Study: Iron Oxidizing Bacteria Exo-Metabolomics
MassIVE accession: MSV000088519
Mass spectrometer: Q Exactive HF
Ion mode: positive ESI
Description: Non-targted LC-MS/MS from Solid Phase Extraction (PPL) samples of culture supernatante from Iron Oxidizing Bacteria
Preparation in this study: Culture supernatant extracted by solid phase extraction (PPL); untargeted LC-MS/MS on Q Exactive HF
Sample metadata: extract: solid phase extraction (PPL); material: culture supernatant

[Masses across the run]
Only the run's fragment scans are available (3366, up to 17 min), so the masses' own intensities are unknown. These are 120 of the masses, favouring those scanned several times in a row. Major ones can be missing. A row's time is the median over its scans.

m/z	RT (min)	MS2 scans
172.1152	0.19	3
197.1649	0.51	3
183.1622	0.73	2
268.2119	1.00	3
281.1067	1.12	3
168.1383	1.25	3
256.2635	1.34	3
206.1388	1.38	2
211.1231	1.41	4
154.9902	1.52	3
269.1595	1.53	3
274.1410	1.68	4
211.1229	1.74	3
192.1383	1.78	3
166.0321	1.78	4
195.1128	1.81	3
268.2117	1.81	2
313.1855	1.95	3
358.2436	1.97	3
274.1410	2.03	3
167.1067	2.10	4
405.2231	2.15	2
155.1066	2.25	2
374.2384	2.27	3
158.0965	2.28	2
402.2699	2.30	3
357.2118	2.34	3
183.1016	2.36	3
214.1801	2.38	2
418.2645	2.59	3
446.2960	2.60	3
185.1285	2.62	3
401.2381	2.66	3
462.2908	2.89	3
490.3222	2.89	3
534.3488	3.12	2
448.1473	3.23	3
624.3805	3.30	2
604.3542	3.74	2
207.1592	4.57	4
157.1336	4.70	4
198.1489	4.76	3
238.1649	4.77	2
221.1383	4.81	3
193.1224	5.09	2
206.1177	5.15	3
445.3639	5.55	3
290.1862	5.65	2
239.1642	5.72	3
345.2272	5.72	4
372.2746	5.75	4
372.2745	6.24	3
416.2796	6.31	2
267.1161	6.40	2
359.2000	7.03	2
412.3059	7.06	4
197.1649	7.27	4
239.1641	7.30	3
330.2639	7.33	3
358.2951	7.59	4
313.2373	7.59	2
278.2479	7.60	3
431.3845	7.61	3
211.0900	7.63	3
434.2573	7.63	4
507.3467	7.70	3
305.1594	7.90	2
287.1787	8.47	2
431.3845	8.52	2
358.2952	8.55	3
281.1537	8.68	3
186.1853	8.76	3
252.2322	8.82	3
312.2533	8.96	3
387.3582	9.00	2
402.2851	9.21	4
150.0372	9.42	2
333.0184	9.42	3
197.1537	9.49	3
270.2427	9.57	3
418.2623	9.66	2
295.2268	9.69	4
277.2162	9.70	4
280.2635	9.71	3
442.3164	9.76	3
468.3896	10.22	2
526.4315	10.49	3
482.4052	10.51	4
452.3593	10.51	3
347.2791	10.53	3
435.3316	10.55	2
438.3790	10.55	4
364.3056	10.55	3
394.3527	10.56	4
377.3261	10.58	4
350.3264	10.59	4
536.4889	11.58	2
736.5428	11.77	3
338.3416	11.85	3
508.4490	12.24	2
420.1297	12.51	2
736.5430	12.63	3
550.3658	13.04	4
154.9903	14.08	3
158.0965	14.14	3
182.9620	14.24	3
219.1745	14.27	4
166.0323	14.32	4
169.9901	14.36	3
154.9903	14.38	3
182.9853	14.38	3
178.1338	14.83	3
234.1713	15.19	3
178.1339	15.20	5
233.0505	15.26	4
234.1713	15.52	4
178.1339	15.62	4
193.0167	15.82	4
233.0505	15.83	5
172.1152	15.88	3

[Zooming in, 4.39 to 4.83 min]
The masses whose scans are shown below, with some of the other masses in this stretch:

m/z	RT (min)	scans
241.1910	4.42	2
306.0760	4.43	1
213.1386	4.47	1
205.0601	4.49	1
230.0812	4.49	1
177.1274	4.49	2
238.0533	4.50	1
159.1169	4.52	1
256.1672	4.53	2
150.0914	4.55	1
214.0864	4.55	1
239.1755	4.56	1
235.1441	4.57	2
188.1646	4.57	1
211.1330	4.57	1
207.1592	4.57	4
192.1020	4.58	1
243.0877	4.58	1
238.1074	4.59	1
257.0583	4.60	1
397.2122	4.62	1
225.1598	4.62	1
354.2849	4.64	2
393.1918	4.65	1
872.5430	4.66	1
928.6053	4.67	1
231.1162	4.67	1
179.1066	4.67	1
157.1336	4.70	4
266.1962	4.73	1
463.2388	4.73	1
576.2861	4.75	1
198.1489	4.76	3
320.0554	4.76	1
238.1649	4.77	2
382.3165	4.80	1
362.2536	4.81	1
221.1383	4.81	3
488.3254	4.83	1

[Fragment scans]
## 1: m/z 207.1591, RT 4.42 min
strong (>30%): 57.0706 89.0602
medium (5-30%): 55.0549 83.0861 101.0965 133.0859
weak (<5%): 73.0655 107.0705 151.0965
Tentatively Triethylene glycol monobutyl ether, CCCCOCCOCCOCCO (C10H22O4, [M+H]+). Confidence 0.61. Likely class: Organooxygen compounds.
Candidates for C10H22O4 [M+H]+, with the chance of each:
  Triethylene glycol monobutyl ether, CCCCOCCOCCOCCO 61%
  something else 39%
Assigned peaks:
  m/z 151.0965 C6H15O4+ loss of C4H8
  m/z 133.0859 C6H13O3+ loss of C4H10O
  m/z 101.0965 C6H13O+
  m/z 89.0602 C4H9O2+
  m/z 83.0861 C6H11+
  m/z 57.0706 C4H9+
  m/z 55.0549 C4H7+

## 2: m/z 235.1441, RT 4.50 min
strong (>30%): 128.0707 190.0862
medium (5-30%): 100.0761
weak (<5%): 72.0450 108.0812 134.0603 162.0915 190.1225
Ion C13H19N2O2+, likely [M+H]+ of C13H18N2O2; structure open. Confidence 0.84.
Candidates for C13H18N2O2 [M+H]+, with the chance of each:
  Cc1ccc(NC(=O)CCC(=O)N(C)C)cc1 (in silico) 12%
  something else 88%
Assigned peaks:
  m/z 190.0862 C11H12NO2+ loss of C2H7N
  m/z 162.0915 C10H12NO+ loss of C3H7NO
  m/z 128.0707 C6H10NO2+
  m/z 100.0761 C5H10NO+

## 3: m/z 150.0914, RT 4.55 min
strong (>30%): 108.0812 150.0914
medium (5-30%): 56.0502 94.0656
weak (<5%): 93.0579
Composition C9H12NO+; not identified further. Confidence 1.00.
Assigned peaks:
  m/z 150.0914 C9H12NO+ (precursor)
  m/z 108.0812 C7H10N+ loss of C2H2O
  m/z 94.0656 C6H8N+ loss of C3H4O
  m/z 56.0502 C3H6N+ loss of C6H6O

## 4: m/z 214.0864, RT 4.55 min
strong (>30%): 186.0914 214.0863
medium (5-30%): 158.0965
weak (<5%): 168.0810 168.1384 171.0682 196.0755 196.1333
Composition C13H12NO2+; not identified further. Confidence 1.00.
Assigned peaks:
  m/z 214.0863 C13H12NO2+ (precursor)
  m/z 186.0914 C12H12NO+ loss of CO
  m/z 168.0810 C12H10N+ loss of CH2O2
  m/z 158.0965 C11H12N+ loss of C2O2

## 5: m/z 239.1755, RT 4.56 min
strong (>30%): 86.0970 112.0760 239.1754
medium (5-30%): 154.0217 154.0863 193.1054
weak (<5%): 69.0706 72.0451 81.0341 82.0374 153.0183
Ion C13H23N2O2+, likely [M+H]+ of C13H22N2O2; structure open. Confidence 0.96.
Candidates for C13H22N2O2 [M+H]+, with the chance of each:
  1,3-di(piperidin-1-yl)propane-1,3-dione, O=C(CC(=O)N1CCCCC1)N1CCCCC1 51%
  something else 49%
Assigned peaks:
  m/z 239.1754 C13H23N2O2+ (precursor)
  m/z 154.0863 C8H12NO2+ loss of C5H11N
  m/z 112.0760 C6H10NO+
  m/z 86.0970 C5H12N+
  m/z 81.0341 C5H5O+
  m/z 69.0706 C5H9+

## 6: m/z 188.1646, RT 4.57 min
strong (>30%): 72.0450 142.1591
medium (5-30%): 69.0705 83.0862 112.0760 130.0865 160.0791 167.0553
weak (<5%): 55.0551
Tentatively 2-Aminodecanoic acid, CCCCCCCCC(N)C(=O)O (C10H21NO2, [M+H]+). Confidence 0.62. Likely class: Carboxylic acids and derivatives.
Candidates for C10H21NO2 [M+H]+, with the chance of each:
  2-Aminodecanoic acid, CCCCCCCCC(N)C(=O)O 62%
  2-amino-8-methylnonanoic acid, CC(C)CCCCCC(N)C(=O)O 3%
  something else 35%
Assigned peaks:
  m/z 142.1591 C9H20N+ loss of CH2O2
  m/z 130.0865 C6H12NO2+ loss of C4H10
  m/z 83.0862 C6H11+
  m/z 72.0450 C3H6NO+
  m/z 69.0705 C5H9+

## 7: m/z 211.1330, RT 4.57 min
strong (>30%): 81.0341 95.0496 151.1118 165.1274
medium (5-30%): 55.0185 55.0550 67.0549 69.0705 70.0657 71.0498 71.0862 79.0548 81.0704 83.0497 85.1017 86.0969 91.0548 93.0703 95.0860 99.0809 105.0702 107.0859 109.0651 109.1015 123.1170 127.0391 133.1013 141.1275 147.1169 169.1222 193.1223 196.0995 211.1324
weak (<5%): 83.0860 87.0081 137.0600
Composition C12H19O3+; not identified further. Confidence 1.00.
Assigned peaks:
  m/z 211.1324 C12H19O3+ (precursor)
  m/z 193.1223 C12H17O2+ loss of H2O
  m/z 169.1222 C10H17O2+ loss of C2H2O
  m/z 165.1274 C11H17O+ loss of CH2O2
  m/z 151.1118 C10H15O+ loss of C2H4O2
  m/z 147.1169 C11H15+ loss of CH2O2 + H2O
  m/z 141.1275 C9H17O+ loss of C3H2O2
  m/z 133.1013 C10H13+ loss of C2H6O3
  m/z 127.0391 C6H7O3+ loss of C6H12
  m/z 123.1170 C9H15+ loss of C3H4O3
  m/z 109.1015 C8H13+
  m/z 109.0651 C7H9O+
  m/z 107.0859 C8H11+
  m/z 105.0702 C8H9+
  m/z 99.0809 C6H11O+
  m/z 95.0860 C7H11+
  m/z 95.0496 C6H7O+
  m/z 93.0703 C7H9+
  m/z 91.0548 C7H7+
  m/z 85.1017 C6H13+
  m/z 83.0860 C6H11+
  m/z 83.0497 C5H7O+
  m/z 81.0704 C6H9+
  m/z 81.0341 C5H5O+
  m/z 79.0548 C6H7+
  m/z 71.0862 C5H11+
  m/z 71.0498 C4H7O+
  m/z 69.0705 C5H9+
  m/z 67.0549 C5H7+
  m/z 55.0550 C4H7+
  m/z 55.0185 C3H3O+

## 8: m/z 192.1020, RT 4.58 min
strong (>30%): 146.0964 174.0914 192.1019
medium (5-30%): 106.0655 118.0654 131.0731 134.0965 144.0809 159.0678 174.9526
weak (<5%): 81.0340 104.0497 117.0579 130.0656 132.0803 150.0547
Composition C11H14NO2+; not identified further. Confidence 1.00.
Assigned peaks:
  m/z 192.1019 C11H14NO2+ (precursor)
  m/z 174.0914 C11H12NO+ loss of H2O
  m/z 146.0964 C10H12N+ loss of CH2O2
  m/z 144.0809 C10H10N+ loss of CH4O2
  m/z 134.0965 C9H12N+ loss of C2H2O2
  m/z 131.0731 C9H9N+•
  m/z 118.0654 C8H8N+ loss of C3H6O2
  m/z 106.0655 C7H8N+ loss of C4H6O2

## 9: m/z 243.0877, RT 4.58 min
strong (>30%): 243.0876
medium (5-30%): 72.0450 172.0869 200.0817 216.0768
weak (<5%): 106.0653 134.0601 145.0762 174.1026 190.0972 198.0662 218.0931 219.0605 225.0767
Level 2: lumichrome | C12H10N4O2 | [M+H]+ | Cc1cc2nc3nc(O)nc(O)c3nc2cc1C. Belongs to Pteridines and derivatives.
Assigned peaks:
  m/z 243.0876 C12H11N4O2+ (precursor)
  m/z 216.0768 C11H10N3O2+ loss of HCN
  m/z 200.0817 C11H10N3O+ loss of HNCO
  m/z 198.0662 C11H8N3O+ loss of CH3NO
  m/z 172.0869 C10H10N3+ loss of C2HNO2

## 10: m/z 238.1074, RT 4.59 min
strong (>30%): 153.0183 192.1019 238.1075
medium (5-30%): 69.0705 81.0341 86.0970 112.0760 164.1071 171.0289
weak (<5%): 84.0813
Ion C12H16NO4+, likely [M+H]+ of C12H15NO4; structure open. Confidence 0.85.
Candidates for C12H15NO4 [M+H]+, with the chance of each:
  2-[5-(piperidine-1-carbonyl)furan-2-yl]acetic acid, O=C(O)Cc1ccc(C(=O)N2CCCCC2)o1 24%
  something else 76%
Assigned peaks:
  m/z 238.1075 C12H16NO4+ (precursor)
  m/z 192.1019 C11H14NO2+ loss of CH2O2
  m/z 164.1071 C10H14NO+ loss of C2H2O3
  m/z 153.0183 C7H5O4+ loss of C5H11N
  m/z 112.0760 C6H10NO+
  m/z 86.0970 C5H12N+
  m/z 84.0813 C5H10N+
  m/z 81.0341 C5H5O+
  m/z 69.0705 C5H9+

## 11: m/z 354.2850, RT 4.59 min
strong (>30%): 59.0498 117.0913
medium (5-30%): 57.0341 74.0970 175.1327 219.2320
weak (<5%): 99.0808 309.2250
Ion C17H40NO6+, likely [M+NH4]+ of C17H36O6; structure open. Confidence 0.96. Likely class: Organooxygen compounds.
Candidates for C17H36O6 [M+NH4]+, with the chance of each:
  CCOCC(C)OCC(C)OCC(C)OCC(C)OCC(C)O 46%
  CCOC(C)COC(C)COC(C)COC(C)COC(C)CO 29%
  something else 25%
Assigned peaks:
  m/z 175.1327 C9H19O3+
  m/z 117.0913 C6H13O2+
  m/z 59.0498 C3H7O+
  m/z 57.0341 C3H5O+

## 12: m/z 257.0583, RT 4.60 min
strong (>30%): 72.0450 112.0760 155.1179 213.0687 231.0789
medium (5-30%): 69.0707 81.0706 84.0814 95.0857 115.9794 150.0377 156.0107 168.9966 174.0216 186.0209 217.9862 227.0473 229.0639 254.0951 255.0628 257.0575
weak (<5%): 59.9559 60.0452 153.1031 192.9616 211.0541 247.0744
Mass differences fit CO to 229.0639, CH2O to 227.0473, CO2 to 213.0687. Small ions: 112.0760 C6H10NO+, 95.0857 C7H11+, 84.0814 C5H10N+, 81.0706 C6H9+, 72.0450 C3H6NO+.

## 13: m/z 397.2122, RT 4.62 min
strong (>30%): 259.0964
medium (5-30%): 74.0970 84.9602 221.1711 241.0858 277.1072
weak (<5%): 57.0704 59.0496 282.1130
Candidate ion formulas, none certain: C23H29N2O4+ 0.75. If right, neutral C23H28N2O4, [M+H]+. Under C23H29N2O4+: assigned product ions: 259.0964 C15H15O4+, 241.0858 C15H13O3+, 74.0970 C4H12N+, 59.0496 C3H7O+.

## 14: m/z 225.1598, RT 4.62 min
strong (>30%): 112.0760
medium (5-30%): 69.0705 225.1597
Ion C12H21N2O2+, likely [M+H]+ of C12H20N2O2; structure open. Confidence 0.71.
Candidates for C12H20N2O2 [M+H]+, with the chance of each:
  1,2-di(piperidin-1-yl)ethane-1,2-dione, O=C(C(=O)N1CCCCC1)N1CCCCC1 48%
  something else 52%
Assigned peaks:
  m/z 225.1597 C12H21N2O2+ (precursor)
  m/z 112.0760 C6H10NO+
  m/z 69.0705 C5H9+

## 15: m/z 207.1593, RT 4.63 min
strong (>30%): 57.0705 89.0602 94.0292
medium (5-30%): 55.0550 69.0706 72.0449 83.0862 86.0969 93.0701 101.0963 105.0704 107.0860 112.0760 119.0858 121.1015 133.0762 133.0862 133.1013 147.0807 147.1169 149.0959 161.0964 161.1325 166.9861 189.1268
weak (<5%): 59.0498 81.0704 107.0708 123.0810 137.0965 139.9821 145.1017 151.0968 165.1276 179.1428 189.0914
Small ions: 133.0862 C6H13O3+, 133.0762 C8H9N2+, 101.0963 C6H13O+, 89.0602 C4H9O2+, 86.0969 C5H12N+. Commonly read as 89.0602 (polyethylene glycol unit), 86.0969 (leucine or isoleucine immonium), though other structures fit.

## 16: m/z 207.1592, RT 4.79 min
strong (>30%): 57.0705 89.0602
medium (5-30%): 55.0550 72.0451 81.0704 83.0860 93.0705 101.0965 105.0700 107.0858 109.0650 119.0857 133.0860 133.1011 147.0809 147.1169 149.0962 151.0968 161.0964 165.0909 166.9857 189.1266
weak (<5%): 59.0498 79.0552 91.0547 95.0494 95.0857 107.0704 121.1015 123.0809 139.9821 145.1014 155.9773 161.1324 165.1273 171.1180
Composition C10H23O4+; not identified further. A better scan would help confirm this. Confidence 0.96.
Candidates for C10H22O4 [M+H]+, with the chance of each:
  Triethylene glycol monobutyl ether, CCCCOCCOCCOCCO 21%
  something else 79%
Assigned peaks:
  m/z 151.0968 C6H15O4+ loss of C4H8
  m/z 133.0860 C6H13O3+ loss of C4H10O
  m/z 121.1015 C9H13+
  m/z 119.0857 C9H11+
  m/z 109.0650 C7H9O+
  m/z 107.0858 C8H11+
  m/z 105.0700 C8H9+
  m/z 101.0965 C6H13O+
  m/z 93.0705 C7H9+
  m/z 89.0602 C4H9O2+
  m/z 83.0860 C6H11+
  m/z 81.0704 C6H9+
  m/z 57.0705 C4H9+
  m/z 55.0550 C4H7+

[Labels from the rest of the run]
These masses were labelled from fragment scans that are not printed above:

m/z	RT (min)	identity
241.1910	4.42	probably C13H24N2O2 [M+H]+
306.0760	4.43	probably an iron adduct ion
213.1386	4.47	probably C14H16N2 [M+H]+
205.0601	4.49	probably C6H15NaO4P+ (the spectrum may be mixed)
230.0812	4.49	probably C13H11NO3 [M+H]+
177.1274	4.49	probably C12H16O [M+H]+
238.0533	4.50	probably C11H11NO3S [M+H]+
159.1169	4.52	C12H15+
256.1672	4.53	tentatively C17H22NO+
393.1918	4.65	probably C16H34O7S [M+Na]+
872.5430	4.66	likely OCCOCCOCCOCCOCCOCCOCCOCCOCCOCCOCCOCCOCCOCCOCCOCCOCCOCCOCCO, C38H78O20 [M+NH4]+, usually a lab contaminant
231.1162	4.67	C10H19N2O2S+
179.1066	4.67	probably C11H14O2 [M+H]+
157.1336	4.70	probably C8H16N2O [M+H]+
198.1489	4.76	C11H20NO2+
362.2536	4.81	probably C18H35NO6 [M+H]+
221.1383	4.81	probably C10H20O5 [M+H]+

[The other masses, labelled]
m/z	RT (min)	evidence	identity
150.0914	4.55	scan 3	C9H12NO+
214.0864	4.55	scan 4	C13H12NO2+
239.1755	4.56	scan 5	probably C13H22N2O2 [M+H]+
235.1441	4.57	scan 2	probably C13H18N2O2 [M+H]+
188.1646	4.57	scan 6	tentatively 2-Aminodecanoic acid, C10H21NO2 [M+H]+
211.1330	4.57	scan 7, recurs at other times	C12H19O3+ (perhaps background, or a peak's tail)
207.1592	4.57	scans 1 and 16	tentatively Triethylene glycol monobutyl ether, C10H22O4 [M+H]+, usually a lab contaminant
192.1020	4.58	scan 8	C11H14NO2+
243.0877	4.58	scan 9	putatively lumichrome, C12H10N4O2 [M+H]+
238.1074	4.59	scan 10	probably C12H15NO4 [M+H]+
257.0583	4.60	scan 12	not assigned
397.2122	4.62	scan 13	not assigned
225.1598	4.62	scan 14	probably C12H20N2O2 [M+H]+
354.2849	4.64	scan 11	probably C17H36O6 [M+NH4]+
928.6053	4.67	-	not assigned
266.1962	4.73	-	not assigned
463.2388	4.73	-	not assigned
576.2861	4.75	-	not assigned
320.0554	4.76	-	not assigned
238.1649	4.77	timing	probably [M+NH4]+ of the molecule that gives 221.1383 (C10H20O5)
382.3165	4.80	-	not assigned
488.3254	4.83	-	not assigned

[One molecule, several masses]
- At 4.81 min, 2 masses probably come from one molecule, C10H20O5: 221.1383 [M+H]+ and 238.1649 [M+NH4]+.